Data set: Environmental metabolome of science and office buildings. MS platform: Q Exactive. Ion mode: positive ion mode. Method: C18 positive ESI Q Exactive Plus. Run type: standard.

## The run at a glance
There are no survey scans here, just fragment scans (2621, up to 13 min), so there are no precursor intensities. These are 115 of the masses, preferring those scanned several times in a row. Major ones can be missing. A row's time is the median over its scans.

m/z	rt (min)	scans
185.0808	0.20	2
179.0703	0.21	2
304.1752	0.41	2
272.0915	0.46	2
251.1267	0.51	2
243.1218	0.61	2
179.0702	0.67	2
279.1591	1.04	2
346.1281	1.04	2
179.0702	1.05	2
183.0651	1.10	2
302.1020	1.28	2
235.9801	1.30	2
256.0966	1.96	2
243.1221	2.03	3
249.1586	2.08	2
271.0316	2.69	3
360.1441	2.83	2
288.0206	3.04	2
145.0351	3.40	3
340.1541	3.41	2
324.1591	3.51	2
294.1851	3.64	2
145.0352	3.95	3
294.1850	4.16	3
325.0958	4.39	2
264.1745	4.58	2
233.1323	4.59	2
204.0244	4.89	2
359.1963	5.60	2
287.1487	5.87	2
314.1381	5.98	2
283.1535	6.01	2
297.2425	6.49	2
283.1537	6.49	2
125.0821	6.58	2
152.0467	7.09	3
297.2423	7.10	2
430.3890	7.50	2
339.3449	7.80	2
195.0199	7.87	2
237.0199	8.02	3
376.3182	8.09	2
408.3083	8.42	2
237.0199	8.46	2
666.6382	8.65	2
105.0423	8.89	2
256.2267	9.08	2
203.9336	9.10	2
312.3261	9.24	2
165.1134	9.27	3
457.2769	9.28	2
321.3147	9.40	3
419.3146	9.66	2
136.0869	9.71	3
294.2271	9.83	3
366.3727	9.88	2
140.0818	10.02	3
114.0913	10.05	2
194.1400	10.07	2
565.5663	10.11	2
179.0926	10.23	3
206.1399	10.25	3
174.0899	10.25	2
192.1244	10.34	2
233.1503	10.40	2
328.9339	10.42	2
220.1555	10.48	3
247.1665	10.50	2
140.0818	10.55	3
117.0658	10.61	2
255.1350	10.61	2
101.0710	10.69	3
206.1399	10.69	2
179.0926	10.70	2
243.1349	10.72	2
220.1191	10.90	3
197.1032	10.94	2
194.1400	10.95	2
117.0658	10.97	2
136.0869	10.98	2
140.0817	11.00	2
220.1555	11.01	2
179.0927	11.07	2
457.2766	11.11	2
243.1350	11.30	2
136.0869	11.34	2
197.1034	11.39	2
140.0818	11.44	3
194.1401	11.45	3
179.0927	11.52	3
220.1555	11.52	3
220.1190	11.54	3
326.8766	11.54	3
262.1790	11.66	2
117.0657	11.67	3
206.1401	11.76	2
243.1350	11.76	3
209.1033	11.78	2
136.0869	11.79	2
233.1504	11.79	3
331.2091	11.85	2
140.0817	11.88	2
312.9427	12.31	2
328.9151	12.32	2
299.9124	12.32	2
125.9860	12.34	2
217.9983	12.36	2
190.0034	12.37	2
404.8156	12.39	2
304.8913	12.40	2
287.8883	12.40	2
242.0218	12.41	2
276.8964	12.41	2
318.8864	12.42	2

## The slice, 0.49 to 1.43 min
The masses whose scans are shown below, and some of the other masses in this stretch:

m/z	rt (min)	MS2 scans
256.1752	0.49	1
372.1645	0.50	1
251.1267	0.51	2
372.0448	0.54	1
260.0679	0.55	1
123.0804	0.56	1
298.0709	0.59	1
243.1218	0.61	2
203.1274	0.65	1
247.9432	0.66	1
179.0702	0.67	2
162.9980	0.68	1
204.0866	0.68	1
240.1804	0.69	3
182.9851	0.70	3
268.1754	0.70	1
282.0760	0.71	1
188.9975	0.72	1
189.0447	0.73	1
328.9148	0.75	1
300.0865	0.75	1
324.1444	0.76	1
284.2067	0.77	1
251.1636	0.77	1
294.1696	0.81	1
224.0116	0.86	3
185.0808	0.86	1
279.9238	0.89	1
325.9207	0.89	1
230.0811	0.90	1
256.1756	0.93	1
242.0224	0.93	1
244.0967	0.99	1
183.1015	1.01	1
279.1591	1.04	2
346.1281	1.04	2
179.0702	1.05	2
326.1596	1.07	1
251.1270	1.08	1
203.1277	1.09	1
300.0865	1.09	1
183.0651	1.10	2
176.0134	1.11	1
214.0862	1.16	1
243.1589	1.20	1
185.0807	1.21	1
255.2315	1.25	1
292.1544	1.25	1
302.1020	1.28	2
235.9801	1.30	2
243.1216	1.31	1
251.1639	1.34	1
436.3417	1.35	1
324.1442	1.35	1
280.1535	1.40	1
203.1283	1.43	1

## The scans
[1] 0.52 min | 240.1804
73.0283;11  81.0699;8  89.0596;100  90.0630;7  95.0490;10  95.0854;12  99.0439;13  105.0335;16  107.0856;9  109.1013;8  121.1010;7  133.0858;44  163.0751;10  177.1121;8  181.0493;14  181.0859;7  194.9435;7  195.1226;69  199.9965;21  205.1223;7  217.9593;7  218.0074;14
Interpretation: Likely 3,6,9,12-Tetraoxatetradecan-1-ol, CCOCCOCCOCCOCCO (C10H22O5, [M+NH4]+). Class: Organooxygen compounds. This scan alone may not settle the call.
Chance of each structure for C10H22O5 [M+NH4]+: 3,6,9,12-Tetraoxatetradecan-1-ol, CCOCCOCCOCCOCCO 72%; something else 28%
Peak formulas, by exact mass: 73.0283 C3H5O2+; 81.0699 C6H9+; 89.0596 C4H9O2+; 95.0490 C6H7O+; 95.0854 C7H11+; 99.0439 C5H7O2+; 107.0856 C8H11+; 109.1013 C8H13+; 121.1010 C9H13+; 177.1121 C8H17O4+; 195.1226 C8H19O5+ (loss of C2H7N)

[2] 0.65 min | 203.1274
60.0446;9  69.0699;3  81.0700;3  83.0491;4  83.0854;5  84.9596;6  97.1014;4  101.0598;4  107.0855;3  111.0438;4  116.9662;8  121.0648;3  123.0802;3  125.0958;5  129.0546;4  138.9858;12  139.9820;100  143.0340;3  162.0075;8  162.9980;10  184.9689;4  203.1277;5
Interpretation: Tentative composition C10H19O4+. This scan alone may not settle the call. Much of the strong signal is not assigned to this ion.

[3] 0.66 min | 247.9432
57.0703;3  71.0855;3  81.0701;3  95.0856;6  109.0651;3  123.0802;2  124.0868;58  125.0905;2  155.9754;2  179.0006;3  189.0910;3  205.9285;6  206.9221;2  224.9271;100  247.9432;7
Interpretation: Likely inorganic or metal-containing ion. This scan alone may not settle the call.

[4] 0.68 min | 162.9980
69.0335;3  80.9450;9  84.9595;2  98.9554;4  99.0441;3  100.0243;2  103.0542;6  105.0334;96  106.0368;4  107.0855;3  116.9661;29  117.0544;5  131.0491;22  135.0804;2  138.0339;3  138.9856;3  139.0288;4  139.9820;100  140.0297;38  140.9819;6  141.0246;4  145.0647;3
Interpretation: Likely inorganic or metal-containing ion. This scan alone may not settle the call.

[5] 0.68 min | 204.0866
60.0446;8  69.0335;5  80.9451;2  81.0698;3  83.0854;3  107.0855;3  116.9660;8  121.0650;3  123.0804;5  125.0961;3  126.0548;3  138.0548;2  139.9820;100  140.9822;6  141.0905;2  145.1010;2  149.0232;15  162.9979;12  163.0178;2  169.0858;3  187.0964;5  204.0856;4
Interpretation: Ion formula C8H14NO5+; adduct and structure open. This scan alone may not settle the call. Much of the strong signal is not assigned to this ion.

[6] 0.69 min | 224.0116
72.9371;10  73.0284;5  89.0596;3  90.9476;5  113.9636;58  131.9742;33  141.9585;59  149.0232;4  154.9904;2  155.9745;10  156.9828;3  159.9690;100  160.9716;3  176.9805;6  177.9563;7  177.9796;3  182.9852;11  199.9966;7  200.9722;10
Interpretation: Likely inorganic or metal-containing ion.

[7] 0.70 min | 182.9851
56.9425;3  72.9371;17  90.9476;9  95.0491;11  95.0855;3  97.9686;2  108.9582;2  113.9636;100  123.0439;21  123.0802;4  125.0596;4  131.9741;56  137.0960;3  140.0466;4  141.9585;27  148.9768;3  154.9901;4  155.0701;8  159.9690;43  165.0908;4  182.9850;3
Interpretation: Likely inorganic or metal-containing ion.

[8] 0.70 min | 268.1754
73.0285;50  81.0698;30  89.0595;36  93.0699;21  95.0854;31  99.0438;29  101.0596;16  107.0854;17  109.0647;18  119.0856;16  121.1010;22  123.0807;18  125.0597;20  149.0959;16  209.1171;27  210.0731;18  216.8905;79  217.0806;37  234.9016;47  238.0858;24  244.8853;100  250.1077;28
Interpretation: Tentative composition C11H26NO6+.
Peak formulas, by exact mass: 73.0285 C3H5O2+; 81.0698 C6H9+; 89.0595 C4H9O2+; 93.0699 C7H9+; 95.0854 C7H11+; 99.0438 C5H7O2+; 101.0596 C5H9O2+; 107.0854 C8H11+; 109.0647 C7H9O+; 119.0856 C9H11+; 121.1010 C9H13+; 123.0807 C8H11O+; 125.0597 C7H9O2+; 149.0959 C10H13O+

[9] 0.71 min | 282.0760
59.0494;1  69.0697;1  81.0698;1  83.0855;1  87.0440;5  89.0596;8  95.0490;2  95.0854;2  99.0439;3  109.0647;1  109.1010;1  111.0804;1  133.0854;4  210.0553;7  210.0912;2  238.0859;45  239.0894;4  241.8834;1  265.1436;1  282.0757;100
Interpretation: Tentative composition C16H12NO4+.
Peak formulas, by exact mass: 95.0490 C6H7O+; 210.0553 C13H8NO2+ (loss of C3H4O2); 210.0912 C14H12NO+ (loss of C2O3); 238.0859 C15H12NO2+ (loss of CO2); 282.0757 C16H12NO4+ (precursor)

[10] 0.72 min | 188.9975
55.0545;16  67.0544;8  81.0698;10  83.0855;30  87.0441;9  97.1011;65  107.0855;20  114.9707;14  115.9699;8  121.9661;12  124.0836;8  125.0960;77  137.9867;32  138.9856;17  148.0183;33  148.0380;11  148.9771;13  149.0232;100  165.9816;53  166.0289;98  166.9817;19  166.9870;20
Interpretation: Unassigned.

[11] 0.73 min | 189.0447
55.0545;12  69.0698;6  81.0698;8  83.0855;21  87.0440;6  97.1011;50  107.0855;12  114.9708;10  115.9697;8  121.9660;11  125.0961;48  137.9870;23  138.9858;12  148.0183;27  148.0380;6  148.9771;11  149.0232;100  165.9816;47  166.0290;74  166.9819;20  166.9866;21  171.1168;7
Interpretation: Probably not a sample metabolite as such: iron adduct ion, FeC6H15NO2+.

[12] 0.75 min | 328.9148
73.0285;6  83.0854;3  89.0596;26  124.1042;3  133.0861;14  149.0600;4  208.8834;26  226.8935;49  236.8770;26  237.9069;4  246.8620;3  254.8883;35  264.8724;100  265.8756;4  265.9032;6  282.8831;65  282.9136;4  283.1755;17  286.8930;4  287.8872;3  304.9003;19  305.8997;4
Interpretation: Likely inorganic or metal-containing ion.

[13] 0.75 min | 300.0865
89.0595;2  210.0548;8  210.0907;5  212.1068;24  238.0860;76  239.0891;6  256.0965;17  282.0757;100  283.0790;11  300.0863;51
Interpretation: Ion C16H14NO5+, likely [M+H]+ of C16H13NO5; structure open.
Peak formulas, by exact mass: 210.0548 C13H8NO2+ (loss of C3H6O3); 210.0907 C14H12NO+ (loss of C2H2O4); 212.1068 C14H14NO+ (loss of C2O4); 238.0860 C15H12NO2+ (loss of CH2O3); 256.0965 C15H14NO3+ (loss of CO2); 282.0757 C16H12NO4+ (loss of H2O); 300.0863 C16H14NO5+ (precursor)

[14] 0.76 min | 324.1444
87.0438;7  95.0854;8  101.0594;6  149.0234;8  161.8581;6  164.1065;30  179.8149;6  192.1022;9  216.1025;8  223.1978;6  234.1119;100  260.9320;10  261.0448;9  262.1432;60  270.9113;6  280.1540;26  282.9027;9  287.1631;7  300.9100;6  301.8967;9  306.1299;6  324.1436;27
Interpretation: Tentative composition C16H22NO6+.
Peak formulas, by exact mass: 87.0438 C4H7O2+; 95.0854 C7H11+; 101.0594 C5H9O2+; 149.0234 C8H5O3+; 164.1065 C10H14NO+; 192.1022 C11H14NO2+; 216.1025 C13H14NO2+; 234.1119 C13H16NO3+ (loss of C3H6O3); 262.1432 C15H20NO3+ (loss of CH2O3); 280.1540 C15H22NO4+ (loss of CO2); 324.1436 C16H22NO6+ (precursor)

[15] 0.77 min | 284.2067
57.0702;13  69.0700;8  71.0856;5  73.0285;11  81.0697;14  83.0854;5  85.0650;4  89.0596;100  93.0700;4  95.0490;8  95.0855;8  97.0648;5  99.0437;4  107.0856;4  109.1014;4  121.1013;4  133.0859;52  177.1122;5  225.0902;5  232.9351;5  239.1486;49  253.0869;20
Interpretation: Ion C12H30NO6+, likely [M+NH4]+ of C12H26O6; structure open.
Peak formulas, by exact mass: 57.0702 C4H9+; 69.0700 C5H9+; 71.0856 C5H11+; 73.0285 C3H5O2+; 81.0697 C6H9+; 83.0854 C6H11+; 85.0650 C5H9O+; 89.0596 C4H9O2+; 93.0700 C7H9+; 95.0490 C6H7O+; 95.0855 C7H11+; 97.0648 C6H9O+; 99.0437 C5H7O2+; 107.0856 C8H11+; 109.1014 C8H13+; 121.1013 C9H13+; 133.0859 C6H13O3+; 239.1486 C10H23O6+ (loss of C2H7N)

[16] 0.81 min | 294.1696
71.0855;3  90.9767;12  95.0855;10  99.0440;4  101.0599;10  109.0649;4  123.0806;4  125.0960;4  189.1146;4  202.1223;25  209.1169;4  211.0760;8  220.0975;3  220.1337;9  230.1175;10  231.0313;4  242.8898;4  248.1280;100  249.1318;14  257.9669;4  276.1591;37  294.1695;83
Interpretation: Ion formula C16H24NO4+; adduct and structure open.
Peak formulas, by exact mass: 95.0855 C7H11+; 99.0440 C5H7O2+; 101.0599 C5H9O2+; 202.1223 C13H16NO+ (loss of C3H8O3); 220.1337 C13H18NO2+ (loss of C3H6O2); 230.1175 C14H16NO2+; 248.1280 C14H18NO3+ (loss of C2H6O); 276.1591 C16H22NO3+ (loss of H2O); 294.1695 C16H24NO4+ (precursor)

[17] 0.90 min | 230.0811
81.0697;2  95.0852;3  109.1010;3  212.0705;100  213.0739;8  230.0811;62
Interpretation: Ion C13H12NO3+, likely [M+H]+ of C13H11NO3; structure open.
Peak formulas, by exact mass: 212.0705 C13H10NO2+ (loss of H2O); 230.0811 C13H12NO3+ (precursor)

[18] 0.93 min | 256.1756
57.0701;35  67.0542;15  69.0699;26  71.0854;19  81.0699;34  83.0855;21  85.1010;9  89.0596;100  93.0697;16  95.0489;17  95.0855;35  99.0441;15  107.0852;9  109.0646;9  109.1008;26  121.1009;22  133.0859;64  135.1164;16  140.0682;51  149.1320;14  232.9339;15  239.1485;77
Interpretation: Ion C10H26NO6+, likely [M+NH4]+ of C10H22O6; structure open.
Chance of each structure for C10H22O6 [M+NH4]+: pentaethylene glycol, OCCOCCOCCOCCOCCO 10%; something else 90%
Peak formulas, by exact mass: 57.0701 C4H9+; 67.0542 C5H7+; 69.0699 C5H9+; 71.0854 C5H11+; 81.0699 C6H9+; 83.0855 C6H11+; 85.1010 C6H13+; 89.0596 C4H9O2+; 93.0697 C7H9+; 95.0489 C6H7O+; 95.0855 C7H11+; 99.0441 C5H7O2+; 107.0852 C8H11+; 109.0646 C7H9O+; 109.1008 C8H13+; 121.1009 C9H13+; 133.0859 C6H13O3+; 239.1485 C10H23O6+ (loss of NH3)

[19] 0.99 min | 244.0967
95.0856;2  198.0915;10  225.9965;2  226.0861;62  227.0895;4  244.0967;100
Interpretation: Ion C14H14NO3+, likely [M+H]+ of C14H13NO3; structure open.
Chance of each structure for C14H13NO3 [M+H]+: Pyrenoline B, Cc1cc2cc3c(c(O)c2cn1)C(=O)CCC3O 10%; O=C1C=C2C=CC(O)CC23c2ccoc2CCN13 5%; something else 85%
Peak formulas, by exact mass: 198.0915 C13H12NO+ (loss of CH2O2); 226.0861 C14H12NO2+ (loss of H2O); 244.0967 C14H14NO3+ (precursor)

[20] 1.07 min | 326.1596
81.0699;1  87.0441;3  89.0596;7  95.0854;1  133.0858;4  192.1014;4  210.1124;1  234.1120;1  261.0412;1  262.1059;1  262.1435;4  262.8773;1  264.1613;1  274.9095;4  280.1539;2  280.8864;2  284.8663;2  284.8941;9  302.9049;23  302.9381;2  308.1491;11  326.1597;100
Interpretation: Tentative composition C16H24NO6+.

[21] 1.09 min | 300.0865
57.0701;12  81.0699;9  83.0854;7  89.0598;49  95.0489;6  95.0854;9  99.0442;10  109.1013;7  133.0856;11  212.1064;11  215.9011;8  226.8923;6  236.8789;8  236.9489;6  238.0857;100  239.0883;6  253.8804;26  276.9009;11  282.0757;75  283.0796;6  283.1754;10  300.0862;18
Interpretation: Ion C16H14NO5+, likely [M+H]+ of C16H13NO5; structure open.
Peak formulas, by exact mass: 81.0699 C6H9+; 95.0489 C6H7O+; 99.0442 C5H7O2+; 212.1064 C14H14NO+ (loss of C2O4); 238.0857 C15H12NO2+ (loss of CH2O3); 282.0757 C16H12NO4+ (loss of H2O); 300.0862 C16H14NO5+ (precursor)

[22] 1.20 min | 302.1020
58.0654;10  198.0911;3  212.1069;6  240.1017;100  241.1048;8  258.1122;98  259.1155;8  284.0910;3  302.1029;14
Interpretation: Level 4: C16H15NO5 | [M+H]+.
Peak formulas, by exact mass: 58.0654 C3H8N+; 212.1069 C14H14NO+ (loss of C2H2O4); 240.1017 C15H14NO2+ (loss of CH2O3); 258.1122 C15H16NO3+ (loss of CO2); 302.1029 C16H16NO5+ (precursor)

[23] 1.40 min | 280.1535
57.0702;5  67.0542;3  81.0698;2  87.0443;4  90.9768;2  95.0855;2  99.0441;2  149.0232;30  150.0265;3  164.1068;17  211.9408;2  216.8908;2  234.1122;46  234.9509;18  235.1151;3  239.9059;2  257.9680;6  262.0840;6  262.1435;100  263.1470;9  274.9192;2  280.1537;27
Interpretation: Ion formula C15H22NO4+; adduct and structure open.
Peak formulas, by exact mass: 57.0702 C4H9+; 87.0443 C4H7O2+; 149.0232 C8H5O3+; 164.1068 C10H14NO+; 234.1122 C13H16NO3+ (loss of C2H6O); 262.1435 C15H20NO3+ (loss of H2O); 280.1537 C15H22NO4+ (precursor)

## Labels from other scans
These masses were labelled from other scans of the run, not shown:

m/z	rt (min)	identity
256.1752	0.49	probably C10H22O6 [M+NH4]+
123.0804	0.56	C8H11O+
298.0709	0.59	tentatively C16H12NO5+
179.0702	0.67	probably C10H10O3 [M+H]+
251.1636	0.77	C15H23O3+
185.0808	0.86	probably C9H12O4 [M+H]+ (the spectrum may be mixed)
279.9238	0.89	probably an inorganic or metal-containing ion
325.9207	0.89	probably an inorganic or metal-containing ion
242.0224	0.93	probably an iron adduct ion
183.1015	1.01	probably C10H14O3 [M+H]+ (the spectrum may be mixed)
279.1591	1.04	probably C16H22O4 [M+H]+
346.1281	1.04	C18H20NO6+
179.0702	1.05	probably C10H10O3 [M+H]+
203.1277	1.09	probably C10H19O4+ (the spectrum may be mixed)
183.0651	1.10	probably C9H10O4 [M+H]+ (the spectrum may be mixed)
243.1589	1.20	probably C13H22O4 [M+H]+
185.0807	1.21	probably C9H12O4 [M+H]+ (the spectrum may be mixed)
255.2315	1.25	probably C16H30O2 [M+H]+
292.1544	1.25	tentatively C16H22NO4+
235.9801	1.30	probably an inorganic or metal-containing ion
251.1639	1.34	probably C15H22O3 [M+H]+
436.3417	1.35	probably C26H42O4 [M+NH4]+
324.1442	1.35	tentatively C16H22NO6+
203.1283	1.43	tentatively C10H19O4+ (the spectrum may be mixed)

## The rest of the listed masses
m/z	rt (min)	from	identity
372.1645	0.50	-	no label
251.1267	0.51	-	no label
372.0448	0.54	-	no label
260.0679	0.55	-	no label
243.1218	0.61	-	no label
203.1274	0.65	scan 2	tentatively C10H19O4+ (the spectrum may be mixed)
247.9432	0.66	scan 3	probably an inorganic or metal-containing ion
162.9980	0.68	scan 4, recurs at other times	probably an inorganic or metal-containing ion (perhaps background, or a peak's tail)
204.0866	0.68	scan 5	probably C8H14NO5+ (the spectrum may be mixed)
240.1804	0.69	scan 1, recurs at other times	likely 3,6,9,12-Tetraoxatetradecan-1-ol, C10H22O5 [M+NH4]+, usually a lab contaminant (perhaps background, or a peak's tail)
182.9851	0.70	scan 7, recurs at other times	probably an inorganic or metal-containing ion (perhaps background, or a peak's tail)
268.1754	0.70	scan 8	tentatively C11H26NO6+
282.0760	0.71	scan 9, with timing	probably [M+H-H2O]+ of the molecule that gives 300.0865 (C16H13NO5)
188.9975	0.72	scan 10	no label
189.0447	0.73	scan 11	probably an iron adduct ion
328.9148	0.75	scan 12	probably an inorganic or metal-containing ion
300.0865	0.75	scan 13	probably C16H13NO5 [M+H]+
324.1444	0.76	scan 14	tentatively C16H22NO6+
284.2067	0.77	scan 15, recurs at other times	probably C12H26O6 [M+NH4]+ (perhaps background, or a peak's tail)
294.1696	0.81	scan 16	C16H24NO4+
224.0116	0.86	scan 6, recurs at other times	probably an inorganic or metal-containing ion (perhaps background, or a peak's tail)
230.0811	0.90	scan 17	probably C13H11NO3 [M+H]+
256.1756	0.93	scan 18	probably C10H22O6 [M+NH4]+
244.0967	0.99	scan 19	probably C14H13NO3 [M+H]+
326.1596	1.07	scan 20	tentatively C16H24NO6+
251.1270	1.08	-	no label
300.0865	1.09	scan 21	probably C16H13NO5 [M+H]+
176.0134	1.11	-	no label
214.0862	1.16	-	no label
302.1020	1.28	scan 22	probably C16H15NO5 [M+H]+
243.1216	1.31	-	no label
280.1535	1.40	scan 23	C15H22NO4+

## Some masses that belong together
- At 0.75 min, 2 masses probably come from one molecule, C16H13NO5: 300.0865 [M+H]+ and 282.0760 [M+H-H2O]+.